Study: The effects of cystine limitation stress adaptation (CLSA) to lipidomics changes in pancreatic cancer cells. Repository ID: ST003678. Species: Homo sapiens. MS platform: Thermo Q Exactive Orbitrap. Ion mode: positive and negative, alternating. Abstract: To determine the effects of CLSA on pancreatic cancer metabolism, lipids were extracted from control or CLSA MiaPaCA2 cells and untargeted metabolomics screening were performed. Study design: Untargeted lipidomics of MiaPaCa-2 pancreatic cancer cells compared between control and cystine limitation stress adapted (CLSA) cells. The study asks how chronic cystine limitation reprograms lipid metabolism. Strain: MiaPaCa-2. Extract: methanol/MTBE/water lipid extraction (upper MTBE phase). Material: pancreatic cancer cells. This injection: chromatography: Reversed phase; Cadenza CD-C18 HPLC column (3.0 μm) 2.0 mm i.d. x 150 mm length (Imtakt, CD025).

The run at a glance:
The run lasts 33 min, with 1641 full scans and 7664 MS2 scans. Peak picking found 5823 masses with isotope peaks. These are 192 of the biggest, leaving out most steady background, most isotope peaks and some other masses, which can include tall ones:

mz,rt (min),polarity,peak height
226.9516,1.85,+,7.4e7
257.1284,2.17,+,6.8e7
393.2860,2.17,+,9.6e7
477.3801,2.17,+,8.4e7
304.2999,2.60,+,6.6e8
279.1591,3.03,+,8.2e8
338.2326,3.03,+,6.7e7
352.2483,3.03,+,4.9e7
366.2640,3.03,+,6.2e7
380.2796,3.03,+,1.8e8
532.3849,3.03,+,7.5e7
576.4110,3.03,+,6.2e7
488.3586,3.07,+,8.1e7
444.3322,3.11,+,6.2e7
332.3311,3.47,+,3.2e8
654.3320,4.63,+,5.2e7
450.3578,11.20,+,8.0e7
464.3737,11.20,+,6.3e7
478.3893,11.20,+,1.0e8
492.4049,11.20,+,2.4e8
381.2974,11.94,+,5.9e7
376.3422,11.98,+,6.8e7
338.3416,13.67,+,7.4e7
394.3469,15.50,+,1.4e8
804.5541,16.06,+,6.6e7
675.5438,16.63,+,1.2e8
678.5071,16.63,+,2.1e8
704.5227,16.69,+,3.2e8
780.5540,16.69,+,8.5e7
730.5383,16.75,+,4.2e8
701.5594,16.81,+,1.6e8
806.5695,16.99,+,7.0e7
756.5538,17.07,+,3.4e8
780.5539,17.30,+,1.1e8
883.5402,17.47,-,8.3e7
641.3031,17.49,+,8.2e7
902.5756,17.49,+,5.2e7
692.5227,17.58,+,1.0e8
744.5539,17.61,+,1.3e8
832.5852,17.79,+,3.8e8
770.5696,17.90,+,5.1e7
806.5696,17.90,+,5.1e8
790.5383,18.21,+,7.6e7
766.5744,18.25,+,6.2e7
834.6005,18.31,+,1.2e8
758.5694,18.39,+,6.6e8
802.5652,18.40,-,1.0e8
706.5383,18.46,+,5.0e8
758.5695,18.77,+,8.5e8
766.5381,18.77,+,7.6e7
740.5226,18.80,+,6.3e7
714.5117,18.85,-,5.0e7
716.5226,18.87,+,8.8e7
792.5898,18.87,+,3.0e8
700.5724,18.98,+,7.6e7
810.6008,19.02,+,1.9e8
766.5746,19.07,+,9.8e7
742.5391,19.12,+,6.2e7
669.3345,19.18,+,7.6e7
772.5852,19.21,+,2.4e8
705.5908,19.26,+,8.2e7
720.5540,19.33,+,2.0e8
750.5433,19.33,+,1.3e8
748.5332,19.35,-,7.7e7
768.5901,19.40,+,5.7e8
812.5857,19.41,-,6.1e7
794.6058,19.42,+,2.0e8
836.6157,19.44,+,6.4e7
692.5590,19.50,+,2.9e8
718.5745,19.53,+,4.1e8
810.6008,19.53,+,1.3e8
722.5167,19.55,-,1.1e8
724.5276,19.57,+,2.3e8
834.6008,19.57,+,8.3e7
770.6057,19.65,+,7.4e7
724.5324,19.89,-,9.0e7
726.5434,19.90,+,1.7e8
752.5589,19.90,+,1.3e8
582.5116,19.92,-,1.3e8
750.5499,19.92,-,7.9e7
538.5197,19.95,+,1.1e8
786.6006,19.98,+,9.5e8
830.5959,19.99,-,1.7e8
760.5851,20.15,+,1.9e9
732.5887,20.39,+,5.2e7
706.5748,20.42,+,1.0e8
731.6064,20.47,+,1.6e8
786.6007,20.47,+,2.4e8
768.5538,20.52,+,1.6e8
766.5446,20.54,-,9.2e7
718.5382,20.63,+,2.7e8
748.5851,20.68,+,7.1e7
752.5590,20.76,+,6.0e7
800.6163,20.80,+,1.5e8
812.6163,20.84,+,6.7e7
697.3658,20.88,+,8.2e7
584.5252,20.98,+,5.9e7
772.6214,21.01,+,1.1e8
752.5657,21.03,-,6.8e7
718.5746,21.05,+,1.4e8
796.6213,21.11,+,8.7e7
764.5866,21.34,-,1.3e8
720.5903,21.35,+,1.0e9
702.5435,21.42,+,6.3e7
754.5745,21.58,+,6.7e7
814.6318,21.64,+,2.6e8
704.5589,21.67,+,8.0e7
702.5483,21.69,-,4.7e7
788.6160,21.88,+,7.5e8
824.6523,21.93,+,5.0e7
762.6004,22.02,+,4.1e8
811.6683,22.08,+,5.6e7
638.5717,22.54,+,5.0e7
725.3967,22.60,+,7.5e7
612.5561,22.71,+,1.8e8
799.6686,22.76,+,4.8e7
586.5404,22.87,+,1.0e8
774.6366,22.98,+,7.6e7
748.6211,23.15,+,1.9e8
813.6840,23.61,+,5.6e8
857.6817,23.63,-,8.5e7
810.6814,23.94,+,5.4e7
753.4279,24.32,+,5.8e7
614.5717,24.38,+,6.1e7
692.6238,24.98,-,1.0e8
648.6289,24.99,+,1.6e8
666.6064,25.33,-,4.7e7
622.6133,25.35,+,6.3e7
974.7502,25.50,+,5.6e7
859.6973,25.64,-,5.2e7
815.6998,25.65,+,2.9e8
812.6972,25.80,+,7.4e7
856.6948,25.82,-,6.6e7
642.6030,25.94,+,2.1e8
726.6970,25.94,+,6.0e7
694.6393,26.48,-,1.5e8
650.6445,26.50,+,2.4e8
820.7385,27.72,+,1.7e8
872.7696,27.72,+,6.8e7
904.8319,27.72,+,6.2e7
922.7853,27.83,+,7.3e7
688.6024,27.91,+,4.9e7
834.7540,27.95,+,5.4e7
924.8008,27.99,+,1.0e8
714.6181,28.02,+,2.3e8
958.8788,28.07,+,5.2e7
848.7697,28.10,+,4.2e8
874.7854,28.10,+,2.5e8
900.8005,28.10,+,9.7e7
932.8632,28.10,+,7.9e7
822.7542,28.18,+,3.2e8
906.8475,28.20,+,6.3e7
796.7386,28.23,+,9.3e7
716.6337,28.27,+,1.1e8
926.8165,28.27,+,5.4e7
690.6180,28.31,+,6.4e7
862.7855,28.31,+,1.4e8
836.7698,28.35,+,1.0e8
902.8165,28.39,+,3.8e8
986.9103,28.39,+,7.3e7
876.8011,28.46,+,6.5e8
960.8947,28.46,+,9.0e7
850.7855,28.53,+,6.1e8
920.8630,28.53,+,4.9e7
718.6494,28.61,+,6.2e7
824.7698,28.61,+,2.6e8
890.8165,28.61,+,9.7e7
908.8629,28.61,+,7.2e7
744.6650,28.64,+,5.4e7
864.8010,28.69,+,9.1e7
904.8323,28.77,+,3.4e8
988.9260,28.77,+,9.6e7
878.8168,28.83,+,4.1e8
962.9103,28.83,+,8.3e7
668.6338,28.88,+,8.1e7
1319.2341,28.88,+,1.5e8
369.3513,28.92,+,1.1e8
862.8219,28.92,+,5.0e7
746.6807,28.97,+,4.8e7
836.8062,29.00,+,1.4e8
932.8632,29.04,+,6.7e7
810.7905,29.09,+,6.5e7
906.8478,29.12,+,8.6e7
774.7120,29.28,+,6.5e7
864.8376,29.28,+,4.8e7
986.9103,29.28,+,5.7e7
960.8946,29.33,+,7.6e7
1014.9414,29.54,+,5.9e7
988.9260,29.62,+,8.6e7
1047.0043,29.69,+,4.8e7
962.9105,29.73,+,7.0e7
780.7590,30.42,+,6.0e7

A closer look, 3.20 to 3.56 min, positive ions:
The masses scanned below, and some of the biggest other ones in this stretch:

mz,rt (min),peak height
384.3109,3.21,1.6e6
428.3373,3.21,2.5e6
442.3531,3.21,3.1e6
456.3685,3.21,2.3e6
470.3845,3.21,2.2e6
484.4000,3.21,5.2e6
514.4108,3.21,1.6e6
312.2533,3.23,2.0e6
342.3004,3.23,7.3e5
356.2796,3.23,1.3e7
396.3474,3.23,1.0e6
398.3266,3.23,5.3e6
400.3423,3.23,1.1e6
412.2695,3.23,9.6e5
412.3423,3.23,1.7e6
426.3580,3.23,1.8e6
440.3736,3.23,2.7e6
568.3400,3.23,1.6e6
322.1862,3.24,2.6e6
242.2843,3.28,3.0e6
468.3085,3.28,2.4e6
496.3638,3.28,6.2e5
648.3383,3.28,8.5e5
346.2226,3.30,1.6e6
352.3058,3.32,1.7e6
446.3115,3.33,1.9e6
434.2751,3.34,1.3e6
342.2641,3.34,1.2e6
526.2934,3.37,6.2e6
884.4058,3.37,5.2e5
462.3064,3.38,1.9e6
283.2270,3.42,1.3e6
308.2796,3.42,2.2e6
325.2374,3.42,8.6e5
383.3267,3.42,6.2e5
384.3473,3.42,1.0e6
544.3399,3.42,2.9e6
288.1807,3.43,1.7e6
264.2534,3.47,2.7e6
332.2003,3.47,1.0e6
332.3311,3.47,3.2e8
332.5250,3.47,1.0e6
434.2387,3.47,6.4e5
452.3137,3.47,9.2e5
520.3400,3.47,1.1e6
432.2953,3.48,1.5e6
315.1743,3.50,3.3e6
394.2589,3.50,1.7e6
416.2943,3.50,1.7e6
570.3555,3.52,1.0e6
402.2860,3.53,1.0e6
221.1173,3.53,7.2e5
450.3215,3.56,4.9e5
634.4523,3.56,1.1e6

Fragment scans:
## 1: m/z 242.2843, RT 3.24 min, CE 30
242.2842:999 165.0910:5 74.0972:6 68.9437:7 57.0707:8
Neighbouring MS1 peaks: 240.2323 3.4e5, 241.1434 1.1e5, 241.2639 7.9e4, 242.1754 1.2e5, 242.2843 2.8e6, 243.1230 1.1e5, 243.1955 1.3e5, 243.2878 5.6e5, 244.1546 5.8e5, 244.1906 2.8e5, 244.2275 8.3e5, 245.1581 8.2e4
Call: Fragments: 74.0972 C4H12N+, 57.0707 C4H9+. The ion is C16H36N+.

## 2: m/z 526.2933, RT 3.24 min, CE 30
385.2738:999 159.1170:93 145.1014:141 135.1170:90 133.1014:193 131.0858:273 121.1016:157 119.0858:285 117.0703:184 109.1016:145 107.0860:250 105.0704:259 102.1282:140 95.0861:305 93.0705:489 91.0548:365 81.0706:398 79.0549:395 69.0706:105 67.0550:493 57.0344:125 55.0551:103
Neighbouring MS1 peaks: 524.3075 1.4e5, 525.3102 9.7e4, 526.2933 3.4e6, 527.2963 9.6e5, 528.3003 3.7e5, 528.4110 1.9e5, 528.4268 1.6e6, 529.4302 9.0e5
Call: Level 3: LPE 22:6 | C27H44NO7P | [M+H]+. The chain is known only by its carbons and double bonds.

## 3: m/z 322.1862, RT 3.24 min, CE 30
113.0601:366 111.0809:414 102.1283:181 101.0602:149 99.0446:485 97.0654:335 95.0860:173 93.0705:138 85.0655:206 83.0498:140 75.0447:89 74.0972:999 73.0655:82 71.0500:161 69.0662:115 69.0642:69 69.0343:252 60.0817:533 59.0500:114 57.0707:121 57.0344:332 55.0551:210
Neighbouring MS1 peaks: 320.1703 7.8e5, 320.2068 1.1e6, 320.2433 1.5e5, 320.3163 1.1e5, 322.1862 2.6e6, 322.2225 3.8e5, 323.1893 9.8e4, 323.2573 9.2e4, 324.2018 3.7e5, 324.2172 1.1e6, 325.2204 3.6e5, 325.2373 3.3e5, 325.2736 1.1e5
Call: Tentative composition C14H28NO7+.

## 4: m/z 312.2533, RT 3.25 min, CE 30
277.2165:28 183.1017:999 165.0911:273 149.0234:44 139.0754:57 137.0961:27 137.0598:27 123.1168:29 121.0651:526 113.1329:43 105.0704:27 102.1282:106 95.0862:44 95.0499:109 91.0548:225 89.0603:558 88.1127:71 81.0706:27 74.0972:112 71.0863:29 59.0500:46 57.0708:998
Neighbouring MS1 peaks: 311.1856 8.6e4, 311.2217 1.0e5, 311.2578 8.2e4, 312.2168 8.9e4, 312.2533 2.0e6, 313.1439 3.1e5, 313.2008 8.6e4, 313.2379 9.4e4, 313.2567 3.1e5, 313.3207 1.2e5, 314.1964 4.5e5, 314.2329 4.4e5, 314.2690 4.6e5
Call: Peaks explained: 183.1017 C10H15O3+, 165.0911 C10H13O2+, 121.0651 C8H9O+, 57.0708 C4H9+. Tentatively NP-40, CC(C)(C)CC(C)(C)c1ccc(OCCOCCO)cc1 (C18H30O3, [M+NH4]+).
Ranked candidates for C18H30O3 [M+NH4]+: NP-40, CC(C)(C)CC(C)(C)c1ccc(OCCOCCO)cc1 0.52 | 2-[2-[2-(2,4,4-trimethylpentan-2-yl)phenoxy]ethoxy]ethanol, CC(C)(C)CC(C)(C)c1ccccc1OCCOCCO 0.04 | none of these 0.44

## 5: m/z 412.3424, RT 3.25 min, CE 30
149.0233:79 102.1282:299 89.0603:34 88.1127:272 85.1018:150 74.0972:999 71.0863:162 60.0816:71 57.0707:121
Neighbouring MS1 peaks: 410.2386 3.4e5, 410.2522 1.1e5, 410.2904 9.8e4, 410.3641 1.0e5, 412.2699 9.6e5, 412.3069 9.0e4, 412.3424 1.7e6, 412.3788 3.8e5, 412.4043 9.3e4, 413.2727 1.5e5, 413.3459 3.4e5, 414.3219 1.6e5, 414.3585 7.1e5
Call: The ion is C24H46NO4+.

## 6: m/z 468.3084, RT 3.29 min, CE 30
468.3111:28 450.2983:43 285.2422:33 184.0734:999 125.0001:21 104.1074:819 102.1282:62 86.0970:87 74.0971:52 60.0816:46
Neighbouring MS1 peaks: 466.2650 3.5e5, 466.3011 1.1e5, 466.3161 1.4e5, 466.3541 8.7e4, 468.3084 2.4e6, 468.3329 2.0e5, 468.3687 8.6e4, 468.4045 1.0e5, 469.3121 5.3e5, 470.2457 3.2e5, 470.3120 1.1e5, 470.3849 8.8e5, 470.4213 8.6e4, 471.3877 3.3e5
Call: Peaks explained: 184.0734 C5H15NO4P+, 104.1074 C5H14NO+, 102.1282 C6H16N+, 86.0970 C5H12N+. Lipid: LPC 14:0 (C22H46NO7P, [M+H]+).

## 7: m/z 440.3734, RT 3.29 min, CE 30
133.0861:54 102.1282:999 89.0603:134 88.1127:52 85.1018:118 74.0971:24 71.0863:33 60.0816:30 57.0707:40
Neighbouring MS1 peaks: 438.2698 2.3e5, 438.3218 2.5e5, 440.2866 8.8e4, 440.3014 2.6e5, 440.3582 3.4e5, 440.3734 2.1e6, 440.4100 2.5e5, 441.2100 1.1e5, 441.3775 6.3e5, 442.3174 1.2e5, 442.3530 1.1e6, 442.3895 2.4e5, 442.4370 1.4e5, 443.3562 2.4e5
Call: Tentative composition C26H50NO4+.

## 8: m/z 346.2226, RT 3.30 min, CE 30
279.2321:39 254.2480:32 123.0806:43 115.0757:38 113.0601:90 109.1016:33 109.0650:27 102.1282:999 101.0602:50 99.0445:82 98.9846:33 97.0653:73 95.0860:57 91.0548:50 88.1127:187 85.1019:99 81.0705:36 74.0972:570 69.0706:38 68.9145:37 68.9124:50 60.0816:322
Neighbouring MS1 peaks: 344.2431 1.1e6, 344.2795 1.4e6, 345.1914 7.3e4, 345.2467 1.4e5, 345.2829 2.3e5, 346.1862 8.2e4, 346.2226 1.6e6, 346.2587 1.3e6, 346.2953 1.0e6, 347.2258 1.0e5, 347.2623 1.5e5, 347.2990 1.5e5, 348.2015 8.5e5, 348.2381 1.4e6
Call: Tentative composition C17H32NO6+. The spectrum may be mixed.

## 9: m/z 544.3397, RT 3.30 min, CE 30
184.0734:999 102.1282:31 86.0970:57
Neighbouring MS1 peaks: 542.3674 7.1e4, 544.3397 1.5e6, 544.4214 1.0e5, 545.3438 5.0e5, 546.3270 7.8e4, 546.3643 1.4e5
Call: Fragment formulas: 184.0734 C5H15NO4P+, 86.0970 C5H12N+. A weak lead: LPC 20:4, C28H50NO7P, [M+H]+.

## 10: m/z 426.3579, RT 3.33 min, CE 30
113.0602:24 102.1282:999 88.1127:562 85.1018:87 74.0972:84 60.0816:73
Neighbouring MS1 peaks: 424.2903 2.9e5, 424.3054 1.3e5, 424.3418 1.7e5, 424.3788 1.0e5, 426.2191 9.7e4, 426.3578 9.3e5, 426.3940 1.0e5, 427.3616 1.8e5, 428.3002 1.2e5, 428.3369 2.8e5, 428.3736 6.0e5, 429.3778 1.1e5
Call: Formula only (level 4): ion C25H48NO4+; adduct uncertain.

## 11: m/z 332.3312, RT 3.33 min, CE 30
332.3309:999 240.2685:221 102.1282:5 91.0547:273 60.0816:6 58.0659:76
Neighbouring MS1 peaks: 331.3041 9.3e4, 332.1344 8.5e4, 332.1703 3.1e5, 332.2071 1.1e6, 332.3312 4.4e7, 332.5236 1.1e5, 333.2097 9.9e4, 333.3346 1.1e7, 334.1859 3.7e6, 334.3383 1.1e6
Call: Likely Benzyl-dimethyl-tetradecylammonium, CCCCCCCCCCCCCC[N+](C)(C)Cc1ccccc1 or a close isomer (C23H42N, [M]+). Likely class: Benzene and substituted derivatives.

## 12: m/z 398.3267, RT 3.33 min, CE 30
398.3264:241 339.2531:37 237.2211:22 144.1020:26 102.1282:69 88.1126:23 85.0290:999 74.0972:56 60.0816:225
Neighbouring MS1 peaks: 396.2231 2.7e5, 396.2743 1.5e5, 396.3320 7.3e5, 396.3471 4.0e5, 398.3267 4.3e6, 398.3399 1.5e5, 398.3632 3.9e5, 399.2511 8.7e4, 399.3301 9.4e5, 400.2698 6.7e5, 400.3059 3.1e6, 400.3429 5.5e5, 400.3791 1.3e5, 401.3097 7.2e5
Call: Fragments: 102.1282 C6H16N+, 85.0290 C4H5O2+, 60.0816 C3H10N+. CAR 16:1, C23H43NO4, [M+H]+; acylcarnitine by its class-specific fragments.

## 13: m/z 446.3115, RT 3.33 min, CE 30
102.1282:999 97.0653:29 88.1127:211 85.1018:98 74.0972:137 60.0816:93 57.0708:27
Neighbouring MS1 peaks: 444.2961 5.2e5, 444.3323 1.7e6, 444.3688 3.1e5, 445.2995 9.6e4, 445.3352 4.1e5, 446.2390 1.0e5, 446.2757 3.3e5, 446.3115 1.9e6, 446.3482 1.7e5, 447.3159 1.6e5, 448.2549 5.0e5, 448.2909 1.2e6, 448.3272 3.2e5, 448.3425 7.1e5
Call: By mass alone: 102.1282 C6H16N+, 88.1127 C5H14N+, 85.1018 C6H13+, 74.0972 C4H12N+. Ranked ion formulas (unconfirmed): C23H44NO7+ 0.88.

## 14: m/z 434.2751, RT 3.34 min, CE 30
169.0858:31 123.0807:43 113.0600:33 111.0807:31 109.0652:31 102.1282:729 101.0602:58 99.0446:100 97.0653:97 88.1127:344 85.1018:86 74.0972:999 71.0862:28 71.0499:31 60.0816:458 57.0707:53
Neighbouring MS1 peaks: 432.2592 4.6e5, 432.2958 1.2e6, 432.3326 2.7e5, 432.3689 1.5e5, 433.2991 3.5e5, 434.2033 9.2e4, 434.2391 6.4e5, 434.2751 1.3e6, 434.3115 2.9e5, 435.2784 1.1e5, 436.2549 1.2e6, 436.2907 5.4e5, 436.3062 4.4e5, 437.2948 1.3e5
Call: By mass alone: 102.1282 C6H16N+, 99.0446 C5H7O2+, 88.1127 C5H14N+, 74.0972 C4H12N+, 60.0816 C3H10N+. Ranked ion formulas (unconfirmed): C21H40NO8+ 0.85.

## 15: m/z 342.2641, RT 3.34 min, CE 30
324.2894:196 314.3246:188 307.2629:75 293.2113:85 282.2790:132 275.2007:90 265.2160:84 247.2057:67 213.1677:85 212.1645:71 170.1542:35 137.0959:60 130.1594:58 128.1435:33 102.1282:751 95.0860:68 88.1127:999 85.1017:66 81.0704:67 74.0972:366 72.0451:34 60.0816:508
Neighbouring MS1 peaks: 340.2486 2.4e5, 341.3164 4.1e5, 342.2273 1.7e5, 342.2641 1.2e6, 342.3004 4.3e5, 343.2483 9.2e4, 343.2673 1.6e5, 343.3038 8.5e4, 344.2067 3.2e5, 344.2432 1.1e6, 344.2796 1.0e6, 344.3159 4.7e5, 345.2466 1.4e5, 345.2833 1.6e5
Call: Tentative composition C19H36NO4+.

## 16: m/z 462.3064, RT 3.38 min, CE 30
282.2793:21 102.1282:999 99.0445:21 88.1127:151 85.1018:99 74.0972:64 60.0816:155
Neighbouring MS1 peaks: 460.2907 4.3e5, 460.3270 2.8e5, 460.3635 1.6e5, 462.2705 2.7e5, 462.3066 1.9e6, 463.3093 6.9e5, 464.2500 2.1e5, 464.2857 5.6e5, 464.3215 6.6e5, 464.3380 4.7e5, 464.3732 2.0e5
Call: By mass alone: 102.1282 C6H16N+, 88.1127 C5H14N+, 85.1018 C6H13+, 74.0972 C4H12N+. Ranked ion formulas (unconfirmed): C23H44NO8+ 0.84.

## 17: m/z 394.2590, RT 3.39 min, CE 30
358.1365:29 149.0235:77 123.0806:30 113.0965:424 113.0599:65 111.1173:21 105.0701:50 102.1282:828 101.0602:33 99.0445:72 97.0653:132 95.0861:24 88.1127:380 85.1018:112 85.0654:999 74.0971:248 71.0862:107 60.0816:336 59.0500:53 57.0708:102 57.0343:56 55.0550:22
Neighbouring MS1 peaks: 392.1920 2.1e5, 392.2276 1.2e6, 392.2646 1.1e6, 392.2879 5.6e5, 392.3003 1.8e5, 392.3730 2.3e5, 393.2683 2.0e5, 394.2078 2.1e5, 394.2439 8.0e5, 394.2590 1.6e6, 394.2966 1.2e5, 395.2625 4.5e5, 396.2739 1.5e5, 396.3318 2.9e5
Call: The ion is C22H36NO5+.

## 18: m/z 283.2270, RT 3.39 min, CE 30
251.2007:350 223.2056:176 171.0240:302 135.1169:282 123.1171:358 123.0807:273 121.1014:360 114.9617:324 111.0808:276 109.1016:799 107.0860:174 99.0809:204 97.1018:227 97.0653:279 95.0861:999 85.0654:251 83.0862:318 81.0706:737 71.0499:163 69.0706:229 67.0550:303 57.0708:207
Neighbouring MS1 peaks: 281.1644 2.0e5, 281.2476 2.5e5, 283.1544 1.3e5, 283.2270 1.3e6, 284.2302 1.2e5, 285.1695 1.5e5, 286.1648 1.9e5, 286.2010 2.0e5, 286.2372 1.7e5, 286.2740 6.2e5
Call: The ion is C17H31O3+.

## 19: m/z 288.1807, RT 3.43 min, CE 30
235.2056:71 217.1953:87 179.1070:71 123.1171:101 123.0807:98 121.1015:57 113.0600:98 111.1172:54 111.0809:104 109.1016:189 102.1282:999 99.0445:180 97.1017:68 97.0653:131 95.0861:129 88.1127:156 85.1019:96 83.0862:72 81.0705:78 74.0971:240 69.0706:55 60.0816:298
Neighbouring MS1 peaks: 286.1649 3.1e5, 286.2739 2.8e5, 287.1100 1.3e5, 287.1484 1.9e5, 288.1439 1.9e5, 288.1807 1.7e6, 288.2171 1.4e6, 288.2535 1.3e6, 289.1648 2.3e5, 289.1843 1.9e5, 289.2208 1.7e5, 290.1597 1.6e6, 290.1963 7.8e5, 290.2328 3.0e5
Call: Tentative composition C14H26NO5+. The spectrum may be mixed.

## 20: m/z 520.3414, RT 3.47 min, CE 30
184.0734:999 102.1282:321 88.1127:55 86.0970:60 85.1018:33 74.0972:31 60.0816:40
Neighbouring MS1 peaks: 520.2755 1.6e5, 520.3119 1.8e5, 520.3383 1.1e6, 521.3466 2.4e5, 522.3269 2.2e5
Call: Ion C26H51NO7P+, likely [M+H]+ of C26H50NO7P; structure open.

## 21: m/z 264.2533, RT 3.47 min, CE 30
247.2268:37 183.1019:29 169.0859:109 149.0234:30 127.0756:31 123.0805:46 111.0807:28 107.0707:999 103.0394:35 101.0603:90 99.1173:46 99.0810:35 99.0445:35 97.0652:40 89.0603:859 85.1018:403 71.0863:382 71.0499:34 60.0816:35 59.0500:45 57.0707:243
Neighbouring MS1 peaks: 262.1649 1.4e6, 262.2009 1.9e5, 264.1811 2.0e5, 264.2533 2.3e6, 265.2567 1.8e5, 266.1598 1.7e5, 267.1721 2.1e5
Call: Fragment formulas: 107.0707 C4H11O3+, 85.1018 C6H13+. Ion C14H34NO3+, likely [M+NH4]+ of C14H30O3; structure open.
Ranked candidates for C14H30O3 [M+NH4]+: 2-(2-decoxyethoxy)ethanol, CCCCCCCCCCOCCOCCO 0.24 | 2-[2-(8-methylnonoxy)ethoxy]ethanol, CC(C)CCCCCCCOCCOCCO 0.08 | 2-[2-(7-methylnonoxy)ethoxy]ethanol, CCC(C)CCCCCCOCCOCCO 0.04 | none of these 0.64

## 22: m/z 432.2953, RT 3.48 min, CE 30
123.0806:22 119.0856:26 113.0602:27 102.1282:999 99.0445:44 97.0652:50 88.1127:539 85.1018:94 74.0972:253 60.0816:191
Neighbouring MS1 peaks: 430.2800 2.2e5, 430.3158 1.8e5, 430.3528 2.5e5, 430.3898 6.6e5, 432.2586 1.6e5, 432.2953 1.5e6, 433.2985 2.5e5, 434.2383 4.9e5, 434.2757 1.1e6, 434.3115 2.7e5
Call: Peaks explained: 97.0652 C6H9O+, 85.1018 C6H13+. Tentative composition C22H42NO7+.

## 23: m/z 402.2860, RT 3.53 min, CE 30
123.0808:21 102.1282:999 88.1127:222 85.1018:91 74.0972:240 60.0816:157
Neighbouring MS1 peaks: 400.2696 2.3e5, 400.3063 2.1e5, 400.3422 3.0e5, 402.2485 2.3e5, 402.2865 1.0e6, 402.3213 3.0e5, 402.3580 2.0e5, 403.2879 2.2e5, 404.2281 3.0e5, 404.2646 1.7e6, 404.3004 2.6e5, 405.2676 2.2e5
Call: Assigned product ions: 102.1282 C6H16N+, 74.0972 C4H12N+. Tentative composition C21H40NO6+.

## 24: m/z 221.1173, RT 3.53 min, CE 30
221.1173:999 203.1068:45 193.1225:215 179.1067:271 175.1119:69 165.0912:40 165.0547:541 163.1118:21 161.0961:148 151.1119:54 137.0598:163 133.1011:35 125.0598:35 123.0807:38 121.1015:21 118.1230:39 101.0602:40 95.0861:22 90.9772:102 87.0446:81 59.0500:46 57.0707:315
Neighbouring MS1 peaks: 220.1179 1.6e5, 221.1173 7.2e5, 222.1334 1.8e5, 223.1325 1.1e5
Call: Losses from the precursor: CO to 193.1225, C2H2O to 179.1067, C4H8 to 165.0547, C2H4O2 to 161.0961. Assigned ions: 179.1067 C11H15O2+, 165.0547 C9H9O3+, 57.0707 C4H9+. Ion C13H17O3+, likely [M+H]+ of C13H16O3; structure open.

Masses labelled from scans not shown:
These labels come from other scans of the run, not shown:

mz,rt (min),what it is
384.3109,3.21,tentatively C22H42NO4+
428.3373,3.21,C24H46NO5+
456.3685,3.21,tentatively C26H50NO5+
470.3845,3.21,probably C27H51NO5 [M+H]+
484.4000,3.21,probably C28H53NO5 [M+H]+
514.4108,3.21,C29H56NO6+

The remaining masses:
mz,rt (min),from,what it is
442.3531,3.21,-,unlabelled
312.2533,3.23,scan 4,"tentatively NP-40, C18H30O3 [M+NH4]+, usually a lab contaminant"
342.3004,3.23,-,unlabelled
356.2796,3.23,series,"likely an ethoxylated polymer, one of a series with steps of C2H4O"
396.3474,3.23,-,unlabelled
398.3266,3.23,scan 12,"CAR 16:1, C23H43NO4 [M+H]+"
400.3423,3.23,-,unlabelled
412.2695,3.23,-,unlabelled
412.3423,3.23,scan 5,C24H46NO4+
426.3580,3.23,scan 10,C25H48NO4+
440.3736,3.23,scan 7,tentatively C26H50NO4+
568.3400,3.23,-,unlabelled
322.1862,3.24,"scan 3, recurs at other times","tentatively C14H28NO7+ (perhaps background, or a peak's tail)"
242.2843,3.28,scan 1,C16H36N+
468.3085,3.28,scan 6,"LPC 14:0, C22H46NO7P [M+H]+"
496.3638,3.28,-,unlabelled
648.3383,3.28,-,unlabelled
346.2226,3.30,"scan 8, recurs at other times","tentatively C17H32NO6+ (the spectrum may be mixed) (perhaps background, or a peak's tail)"
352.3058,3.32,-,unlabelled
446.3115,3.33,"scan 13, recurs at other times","unlabelled (perhaps background, or a peak's tail)"
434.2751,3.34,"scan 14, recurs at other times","unlabelled (perhaps background, or a peak's tail)"
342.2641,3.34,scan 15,tentatively C19H36NO4+
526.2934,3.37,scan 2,"LPE 22:6, C27H44NO7P [M+H]+"
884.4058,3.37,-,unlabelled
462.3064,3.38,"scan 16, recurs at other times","unlabelled (perhaps background, or a peak's tail)"
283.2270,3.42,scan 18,C17H31O3+
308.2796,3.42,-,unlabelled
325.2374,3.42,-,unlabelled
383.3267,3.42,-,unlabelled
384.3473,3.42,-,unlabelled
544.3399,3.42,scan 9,"tentatively LPC 20:4, C28H50NO7P [M+H]+"
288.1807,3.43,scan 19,tentatively C14H26NO5+ (the spectrum may be mixed)
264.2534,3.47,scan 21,probably C14H30O3 [M+NH4]+
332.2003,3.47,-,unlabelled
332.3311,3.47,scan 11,"likely Benzyl-dimethyl-tetradecylammonium or an isomer, C23H42N [M]+, usually a lab contaminant"
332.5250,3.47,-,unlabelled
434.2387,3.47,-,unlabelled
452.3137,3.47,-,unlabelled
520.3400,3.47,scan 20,probably C26H50NO7P [M+H]+
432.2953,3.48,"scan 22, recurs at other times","tentatively C22H42NO7+ (perhaps background, or a peak's tail)"
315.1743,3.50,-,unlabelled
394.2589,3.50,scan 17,C22H36NO5+
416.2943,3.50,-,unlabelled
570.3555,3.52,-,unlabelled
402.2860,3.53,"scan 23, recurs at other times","tentatively C21H40NO6+ (perhaps background, or a peak's tail)"
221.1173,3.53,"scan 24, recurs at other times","probably C13H16O3 [M+H]+ (perhaps background, or a peak's tail)"
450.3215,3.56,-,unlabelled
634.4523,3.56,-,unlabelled